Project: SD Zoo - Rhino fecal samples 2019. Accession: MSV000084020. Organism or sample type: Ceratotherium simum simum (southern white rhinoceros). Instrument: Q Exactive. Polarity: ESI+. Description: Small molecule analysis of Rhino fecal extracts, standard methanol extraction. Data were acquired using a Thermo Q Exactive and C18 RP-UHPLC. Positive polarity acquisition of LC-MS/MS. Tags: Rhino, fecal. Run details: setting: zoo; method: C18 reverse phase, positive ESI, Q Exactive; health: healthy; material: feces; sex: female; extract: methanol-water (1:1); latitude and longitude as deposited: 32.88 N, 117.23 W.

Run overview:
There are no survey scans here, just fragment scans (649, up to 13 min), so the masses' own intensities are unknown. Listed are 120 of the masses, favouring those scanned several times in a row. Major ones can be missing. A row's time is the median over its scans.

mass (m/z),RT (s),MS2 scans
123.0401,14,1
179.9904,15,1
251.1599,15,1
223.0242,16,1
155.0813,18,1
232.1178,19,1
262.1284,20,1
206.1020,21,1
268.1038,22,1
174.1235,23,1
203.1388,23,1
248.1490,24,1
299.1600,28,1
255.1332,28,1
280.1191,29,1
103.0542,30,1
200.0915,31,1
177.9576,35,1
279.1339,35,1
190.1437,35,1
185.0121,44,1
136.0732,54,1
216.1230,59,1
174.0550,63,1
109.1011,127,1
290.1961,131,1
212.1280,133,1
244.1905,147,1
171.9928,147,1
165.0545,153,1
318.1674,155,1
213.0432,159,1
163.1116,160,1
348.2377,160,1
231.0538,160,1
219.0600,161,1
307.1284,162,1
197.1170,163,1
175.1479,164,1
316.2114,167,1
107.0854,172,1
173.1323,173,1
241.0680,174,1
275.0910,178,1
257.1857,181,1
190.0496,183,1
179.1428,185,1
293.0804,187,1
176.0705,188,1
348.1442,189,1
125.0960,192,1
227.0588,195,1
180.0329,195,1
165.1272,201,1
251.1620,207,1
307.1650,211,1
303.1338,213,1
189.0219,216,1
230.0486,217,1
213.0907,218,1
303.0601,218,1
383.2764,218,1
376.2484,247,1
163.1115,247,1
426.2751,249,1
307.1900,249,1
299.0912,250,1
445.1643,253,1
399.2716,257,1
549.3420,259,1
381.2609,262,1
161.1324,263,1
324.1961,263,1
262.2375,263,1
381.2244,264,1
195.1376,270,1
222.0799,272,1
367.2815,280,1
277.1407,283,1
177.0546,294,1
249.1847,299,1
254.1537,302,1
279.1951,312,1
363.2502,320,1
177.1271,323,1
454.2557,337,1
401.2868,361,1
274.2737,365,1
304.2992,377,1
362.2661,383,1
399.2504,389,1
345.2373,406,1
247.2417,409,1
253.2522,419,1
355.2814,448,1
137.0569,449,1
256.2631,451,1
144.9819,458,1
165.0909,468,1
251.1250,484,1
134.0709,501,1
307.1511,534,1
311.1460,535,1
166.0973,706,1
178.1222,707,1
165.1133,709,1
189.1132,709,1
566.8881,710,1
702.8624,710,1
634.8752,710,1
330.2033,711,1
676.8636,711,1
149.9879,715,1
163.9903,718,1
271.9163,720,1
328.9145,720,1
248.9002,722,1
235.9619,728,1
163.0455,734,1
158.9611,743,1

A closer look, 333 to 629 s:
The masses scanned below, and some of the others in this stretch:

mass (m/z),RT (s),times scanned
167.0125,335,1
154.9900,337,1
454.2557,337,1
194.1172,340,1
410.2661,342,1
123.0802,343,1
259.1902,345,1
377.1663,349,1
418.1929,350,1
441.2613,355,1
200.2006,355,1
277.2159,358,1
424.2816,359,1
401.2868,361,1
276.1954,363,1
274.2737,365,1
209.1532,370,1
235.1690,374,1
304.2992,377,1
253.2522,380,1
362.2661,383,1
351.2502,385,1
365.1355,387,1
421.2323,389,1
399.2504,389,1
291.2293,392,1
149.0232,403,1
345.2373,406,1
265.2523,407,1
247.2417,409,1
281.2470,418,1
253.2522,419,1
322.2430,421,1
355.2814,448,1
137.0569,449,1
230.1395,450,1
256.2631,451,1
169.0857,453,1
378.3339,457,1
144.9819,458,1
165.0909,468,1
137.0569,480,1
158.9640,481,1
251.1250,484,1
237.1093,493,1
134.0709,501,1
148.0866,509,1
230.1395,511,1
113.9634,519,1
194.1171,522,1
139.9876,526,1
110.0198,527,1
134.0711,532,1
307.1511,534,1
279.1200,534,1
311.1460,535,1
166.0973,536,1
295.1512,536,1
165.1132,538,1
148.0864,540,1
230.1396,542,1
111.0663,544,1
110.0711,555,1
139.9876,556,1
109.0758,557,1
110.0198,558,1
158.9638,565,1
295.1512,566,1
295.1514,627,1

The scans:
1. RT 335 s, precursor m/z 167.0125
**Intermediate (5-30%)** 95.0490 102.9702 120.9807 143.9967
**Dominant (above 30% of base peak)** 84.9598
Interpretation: Reads as calcium adduct ion (CaC5H7N2O2+).

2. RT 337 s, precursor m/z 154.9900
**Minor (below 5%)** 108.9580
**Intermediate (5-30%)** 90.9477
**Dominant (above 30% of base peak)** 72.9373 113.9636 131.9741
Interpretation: Likely inorganic or metal-containing ion.

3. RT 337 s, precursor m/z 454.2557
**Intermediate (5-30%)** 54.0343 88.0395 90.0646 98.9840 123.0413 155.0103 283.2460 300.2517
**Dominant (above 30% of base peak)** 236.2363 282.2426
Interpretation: Tentatively the lipid LPS O-14:1 (C20H40NO8P, [M+H]+).
Peaks: 282.2426 C17H32NO2+ | 236.2363 C16H30N+ | 155.0103 C3H8O5P+ | 98.9840 H4O4P+ | 88.0395 C3H6NO2+ | 54.0343 C3H4N+

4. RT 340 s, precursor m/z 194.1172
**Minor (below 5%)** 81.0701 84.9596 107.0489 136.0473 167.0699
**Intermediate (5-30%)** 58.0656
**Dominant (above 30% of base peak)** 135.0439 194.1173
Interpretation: Tentatively (4-carboxyphenyl)methyl-trimethylazanium, C[N+](C)(C)Cc1ccc(C(=O)O)cc1 (C11H16NO2, [M]+).
Candidates for C11H16NO2 [M]+, with the chance of each: (4-carboxyphenyl)methyl-trimethylazanium, C[N+](C)(C)Cc1ccc(C(=O)O)cc1 (0.56) | (3-carboxyphenyl)methyl-trimethylazanium, C[N+](C)(C)Cc1cccc(C(=O)O)c1 (0.06) | none of these (0.38)
Peaks: 194.1173 C11H16NO2+ (precursor) | 135.0439 C8H7O2+ | 107.0489 C7H7O+ | 58.0656 C3H8N+

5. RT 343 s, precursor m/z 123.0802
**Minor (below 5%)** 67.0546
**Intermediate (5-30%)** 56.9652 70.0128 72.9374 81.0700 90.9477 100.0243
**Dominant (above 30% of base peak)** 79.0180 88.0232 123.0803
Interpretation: Likely formula C8H10O ([M+H]+, ion C8H11O+).

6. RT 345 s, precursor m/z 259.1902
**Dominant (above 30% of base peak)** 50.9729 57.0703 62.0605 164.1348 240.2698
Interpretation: Tentatively Valproate pivoxil, CCCC(CCC)C(=O)OCOC(=O)C(C)(C)C (C14H26O4, [M+H]+).

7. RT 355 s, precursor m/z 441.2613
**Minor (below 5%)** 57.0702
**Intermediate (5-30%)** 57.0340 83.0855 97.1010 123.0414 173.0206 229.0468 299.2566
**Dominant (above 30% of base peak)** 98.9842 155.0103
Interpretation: Tentatively the lipid LPG O-14:1 (C20H41O8P, [M+H]+).
Peaks: 229.0468 C6H14O7P+ | 173.0206 C3H10O6P+ | 155.0103 C3H8O5P+ | 98.9842 H4O4P+ | 97.1010 C7H13+ | 83.0855 C6H11+ | 57.0702 C4H9+ | 57.0340 C3H5O+

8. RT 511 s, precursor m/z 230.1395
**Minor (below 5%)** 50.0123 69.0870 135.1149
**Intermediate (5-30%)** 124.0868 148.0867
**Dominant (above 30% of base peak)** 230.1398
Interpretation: Ion formula probably C12H16N5+.
Peaks: 230.1398 C12H16N5+ (precursor) | 148.0867 C8H10N3+ | 124.0868 C6H10N3+

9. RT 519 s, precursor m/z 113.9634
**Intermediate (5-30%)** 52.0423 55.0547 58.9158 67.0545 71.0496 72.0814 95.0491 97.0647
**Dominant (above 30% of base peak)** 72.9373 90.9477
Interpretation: Reads as iron adduct ion (FeC2H4NO+). This scan alone may not settle the call.

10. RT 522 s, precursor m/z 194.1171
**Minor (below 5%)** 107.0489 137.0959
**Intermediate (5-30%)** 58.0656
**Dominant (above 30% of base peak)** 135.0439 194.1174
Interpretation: Tentatively (4-carboxyphenyl)methyl-trimethylazanium, C[N+](C)(C)Cc1ccc(C(=O)O)cc1 (C11H16NO2, [M]+).
Candidates for C11H16NO2 [M]+, with the chance of each: (4-carboxyphenyl)methyl-trimethylazanium, C[N+](C)(C)Cc1ccc(C(=O)O)cc1 (0.58) | (3-carboxyphenyl)methyl-trimethylazanium, C[N+](C)(C)Cc1cccc(C(=O)O)c1 (0.06) | none of these (0.36)
Peaks: 194.1174 C11H16NO2+ (precursor) | 137.0959 C9H13O+ | 135.0439 C8H7O2+ | 107.0489 C7H7O+ | 58.0656 C3H8N+

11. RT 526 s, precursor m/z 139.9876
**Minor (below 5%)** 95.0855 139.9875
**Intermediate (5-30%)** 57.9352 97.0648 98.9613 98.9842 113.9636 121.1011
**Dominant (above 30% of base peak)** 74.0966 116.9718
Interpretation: Likely inorganic or metal-containing ion.

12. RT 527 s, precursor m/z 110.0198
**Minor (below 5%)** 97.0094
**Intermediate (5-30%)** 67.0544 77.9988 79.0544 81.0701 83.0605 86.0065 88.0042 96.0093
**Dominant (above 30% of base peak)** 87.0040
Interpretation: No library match. No confident formula.

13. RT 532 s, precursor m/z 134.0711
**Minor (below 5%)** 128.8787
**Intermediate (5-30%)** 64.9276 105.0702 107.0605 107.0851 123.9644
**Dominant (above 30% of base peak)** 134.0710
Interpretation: Ion formula probably C7H8N3+. This scan alone may not settle the call.

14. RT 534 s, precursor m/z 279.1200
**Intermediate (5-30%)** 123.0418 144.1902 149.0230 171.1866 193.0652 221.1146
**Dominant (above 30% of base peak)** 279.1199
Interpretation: Ion formula probably C13H20NaO5+. This scan alone may not settle the call.
Peaks: 279.1199 C13H20NaO5+ (precursor) | 221.1146 C11H18NaO3+ | 149.0230 C8H5O3+ | 123.0418 C5H8NaO2+

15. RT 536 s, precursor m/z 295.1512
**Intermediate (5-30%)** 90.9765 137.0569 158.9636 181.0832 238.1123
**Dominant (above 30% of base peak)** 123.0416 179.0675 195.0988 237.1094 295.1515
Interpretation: Likely formula C14H24O5 ([M+Na]+, ion C14H24NaO5+).
Candidates for C14H24O5 [M+Na]+, with the chance of each: CC(CC1COC(C)(C)O1)C1OC(C)(C)OC1C=O (0.10) | CC=CC1OC(C)(C)OC1C(O)C1COC(C)(C)O1 (0.05) | none of these (0.85)
Peaks: 295.1515 C14H24NaO5+ (precursor) | 237.1094 C11H18NaO4+ | 195.0988 C9H16NaO3+ | 181.0832 C8H14NaO3+ | 179.0675 C8H12NaO3+ | 137.0569 C6H10NaO2+ | 123.0416 C5H8NaO2+

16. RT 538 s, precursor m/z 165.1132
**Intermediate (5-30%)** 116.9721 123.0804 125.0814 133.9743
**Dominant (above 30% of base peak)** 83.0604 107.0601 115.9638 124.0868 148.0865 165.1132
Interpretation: Ion formula probably C8H13N4+.
Peaks: 165.1132 C8H13N4+ (precursor) | 148.0865 C8H10N3+ | 125.0814 C5H9N4+ | 124.0868 C6H10N3+ | 107.0601 C6H7N2+ | 83.0604 C4H7N2+

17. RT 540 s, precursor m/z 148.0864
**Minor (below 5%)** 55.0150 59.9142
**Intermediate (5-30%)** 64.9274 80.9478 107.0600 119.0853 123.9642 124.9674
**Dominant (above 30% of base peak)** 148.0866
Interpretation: Ion formula probably C8H10N3+.

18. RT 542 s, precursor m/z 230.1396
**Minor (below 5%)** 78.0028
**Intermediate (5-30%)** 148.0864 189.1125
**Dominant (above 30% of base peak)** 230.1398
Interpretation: Ion formula probably C12H16N5+.
Peaks: 230.1398 C12H16N5+ (precursor) | 189.1125 C10H13N4+ | 148.0864 C8H10N3+

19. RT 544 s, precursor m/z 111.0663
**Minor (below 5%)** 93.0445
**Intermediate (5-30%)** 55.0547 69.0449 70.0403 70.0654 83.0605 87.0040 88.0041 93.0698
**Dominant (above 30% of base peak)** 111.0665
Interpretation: Ion formula C4H7N4+; adduct and structure open.

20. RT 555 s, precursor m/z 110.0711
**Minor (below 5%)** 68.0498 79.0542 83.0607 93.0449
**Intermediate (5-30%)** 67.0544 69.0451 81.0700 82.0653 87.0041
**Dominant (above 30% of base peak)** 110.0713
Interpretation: Likely formula C5H7N3 ([M+H]+, ion C5H8N3+).

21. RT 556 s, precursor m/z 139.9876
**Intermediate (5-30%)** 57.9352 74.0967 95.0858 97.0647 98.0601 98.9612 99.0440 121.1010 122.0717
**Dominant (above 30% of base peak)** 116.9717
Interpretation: Likely inorganic or metal-containing ion.

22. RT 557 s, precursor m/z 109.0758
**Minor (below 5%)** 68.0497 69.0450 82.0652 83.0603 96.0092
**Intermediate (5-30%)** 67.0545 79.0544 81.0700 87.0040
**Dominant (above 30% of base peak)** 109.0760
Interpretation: Likely formula C6H8N2 ([M+H]+, ion C6H9N2+).

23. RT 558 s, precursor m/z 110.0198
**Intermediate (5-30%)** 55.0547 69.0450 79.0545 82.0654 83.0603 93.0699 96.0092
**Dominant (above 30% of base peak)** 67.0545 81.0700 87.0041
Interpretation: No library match. No confident formula.

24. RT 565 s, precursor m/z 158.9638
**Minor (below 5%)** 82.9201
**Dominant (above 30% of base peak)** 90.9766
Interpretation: Likely salt cluster ion. This scan alone may not settle the call.

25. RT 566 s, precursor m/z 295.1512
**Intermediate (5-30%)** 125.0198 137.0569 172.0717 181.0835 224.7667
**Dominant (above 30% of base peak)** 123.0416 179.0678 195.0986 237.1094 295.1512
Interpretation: Likely formula C14H24O5 ([M+Na]+, ion C14H24NaO5+).
Candidates for C14H24O5 [M+Na]+, with the chance of each: CC(CC1COC(C)(C)O1)C1OC(C)(C)OC1C=O (0.10) | CC=CC1OC(C)(C)OC1C(O)C1COC(C)(C)O1 (0.05) | none of these (0.85)
Peaks: 295.1512 C14H24NaO5+ (precursor) | 237.1094 C11H18NaO4+ | 195.0986 C9H16NaO3+ | 181.0835 C8H14NaO3+ | 179.0678 C8H12NaO3+ | 137.0569 C6H10NaO2+ | 123.0416 C5H8NaO2+

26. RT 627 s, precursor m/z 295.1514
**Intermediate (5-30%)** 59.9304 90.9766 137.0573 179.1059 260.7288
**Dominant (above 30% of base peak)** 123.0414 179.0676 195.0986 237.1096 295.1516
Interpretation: Likely formula C14H24O5 ([M+Na]+, ion C14H24NaO5+).
Candidates for C14H24O5 [M+Na]+, with the chance of each: CC(CC1COC(C)(C)O1)C1OC(C)(C)OC1C=O (0.10) | CC=CC1OC(C)(C)OC1C(O)C1COC(C)(C)O1 (0.05) | none of these (0.85)
Peaks: 295.1516 C14H24NaO5+ (precursor) | 237.1096 C11H18NaO4+ | 195.0986 C9H16NaO3+ | 179.1059 C11H15O2+ | 179.0676 C8H12NaO3+ | 137.0573 C6H10NaO2+ | 123.0414 C5H8NaO2+

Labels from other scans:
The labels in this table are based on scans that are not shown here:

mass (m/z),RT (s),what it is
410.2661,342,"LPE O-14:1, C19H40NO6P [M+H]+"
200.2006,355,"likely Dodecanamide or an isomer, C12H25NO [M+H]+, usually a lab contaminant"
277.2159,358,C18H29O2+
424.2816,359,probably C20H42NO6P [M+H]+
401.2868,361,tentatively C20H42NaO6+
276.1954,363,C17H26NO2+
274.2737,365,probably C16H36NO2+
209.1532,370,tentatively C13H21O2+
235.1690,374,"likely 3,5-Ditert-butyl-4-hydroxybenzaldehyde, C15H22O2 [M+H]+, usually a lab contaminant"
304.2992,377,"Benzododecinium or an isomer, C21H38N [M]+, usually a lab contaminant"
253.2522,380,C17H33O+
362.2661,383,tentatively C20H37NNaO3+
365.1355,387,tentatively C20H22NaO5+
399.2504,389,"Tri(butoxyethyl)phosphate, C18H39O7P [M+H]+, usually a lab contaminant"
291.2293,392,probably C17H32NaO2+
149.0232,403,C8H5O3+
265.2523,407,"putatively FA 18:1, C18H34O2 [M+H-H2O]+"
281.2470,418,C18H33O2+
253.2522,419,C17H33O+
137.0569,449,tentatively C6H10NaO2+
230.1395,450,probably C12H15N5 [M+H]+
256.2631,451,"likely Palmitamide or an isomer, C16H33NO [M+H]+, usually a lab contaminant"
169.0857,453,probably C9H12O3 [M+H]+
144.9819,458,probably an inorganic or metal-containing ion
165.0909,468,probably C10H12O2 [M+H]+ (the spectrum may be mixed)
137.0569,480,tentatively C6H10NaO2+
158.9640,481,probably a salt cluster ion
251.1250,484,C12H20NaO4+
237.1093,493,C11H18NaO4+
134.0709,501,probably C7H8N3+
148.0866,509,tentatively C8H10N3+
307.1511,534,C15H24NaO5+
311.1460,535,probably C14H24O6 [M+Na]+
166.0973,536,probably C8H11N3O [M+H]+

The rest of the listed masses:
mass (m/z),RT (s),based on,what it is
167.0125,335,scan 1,probably a calcium adduct ion
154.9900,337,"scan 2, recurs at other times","probably an inorganic or metal-containing ion (perhaps background, or a peak's tail)"
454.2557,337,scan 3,"tentatively LPS O-14:1, C20H40NO8P [M+H]+"
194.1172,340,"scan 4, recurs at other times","tentatively (4-carboxyphenyl)methyl-trimethylazanium, C11H16NO2 [M]+, usually a lab contaminant (perhaps background, or a peak's tail)"
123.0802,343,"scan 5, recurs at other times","probably C8H10O [M+H]+ (perhaps background, or a peak's tail)"
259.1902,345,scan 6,"tentatively Valproate pivoxil, C14H26O4 [M+H]+"
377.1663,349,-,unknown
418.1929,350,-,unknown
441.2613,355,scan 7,"tentatively LPG O-14:1, C20H41O8P [M+H]+"
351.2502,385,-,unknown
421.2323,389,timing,"probably [M+Na]+ of the molecule that gives 399.2504 (Tri(butoxyethyl)phosphate), usually a lab contaminant"
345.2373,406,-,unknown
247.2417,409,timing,probably [M+H-2H2O]+ of the molecule that gives 265.2523 (putatively FA 18:1)
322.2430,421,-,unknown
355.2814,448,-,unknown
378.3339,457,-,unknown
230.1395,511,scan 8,tentatively C12H16N5+
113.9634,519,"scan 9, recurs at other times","probably an iron adduct ion (perhaps background, or a peak's tail)"
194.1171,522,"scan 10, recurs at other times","tentatively (4-carboxyphenyl)methyl-trimethylazanium, C11H16NO2 [M]+, usually a lab contaminant (perhaps background, or a peak's tail)"
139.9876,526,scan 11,probably an inorganic or metal-containing ion
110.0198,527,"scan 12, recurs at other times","unknown (perhaps background, or a peak's tail)"
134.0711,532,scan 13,tentatively C7H8N3+
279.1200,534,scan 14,tentatively C13H20NaO5+
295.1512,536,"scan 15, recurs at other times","probably C14H24O5 [M+Na]+ (perhaps background, or a peak's tail)"
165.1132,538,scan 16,tentatively C8H13N4+
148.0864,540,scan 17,tentatively C8H10N3+
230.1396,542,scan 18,tentatively C12H16N5+
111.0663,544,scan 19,probably C4H7N4+
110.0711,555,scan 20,probably C5H7N3 [M+H]+
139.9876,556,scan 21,probably an inorganic or metal-containing ion
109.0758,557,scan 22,probably C6H8N2 [M+H]+
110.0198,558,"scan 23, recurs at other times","unknown (perhaps background, or a peak's tail)"
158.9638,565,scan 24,probably a salt cluster ion
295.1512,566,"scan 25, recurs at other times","probably C14H24O5 [M+Na]+ (perhaps background, or a peak's tail)"
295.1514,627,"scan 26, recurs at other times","probably C14H24O5 [M+Na]+ (perhaps background, or a peak's tail)"

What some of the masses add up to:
- At 389 s, 2 masses probably come from one molecule, Tri(butoxyethyl)phosphate (C18H39O7P), usually a lab contaminant: 399.2504 [M+H]+ and 421.2323 [M+Na]+.
- At 407 s, 2 masses probably come from one molecule, putatively FA 18:1 (C18H34O2): 265.2523 [M+H-H2O]+ and 247.2417 [M+H-2H2O]+.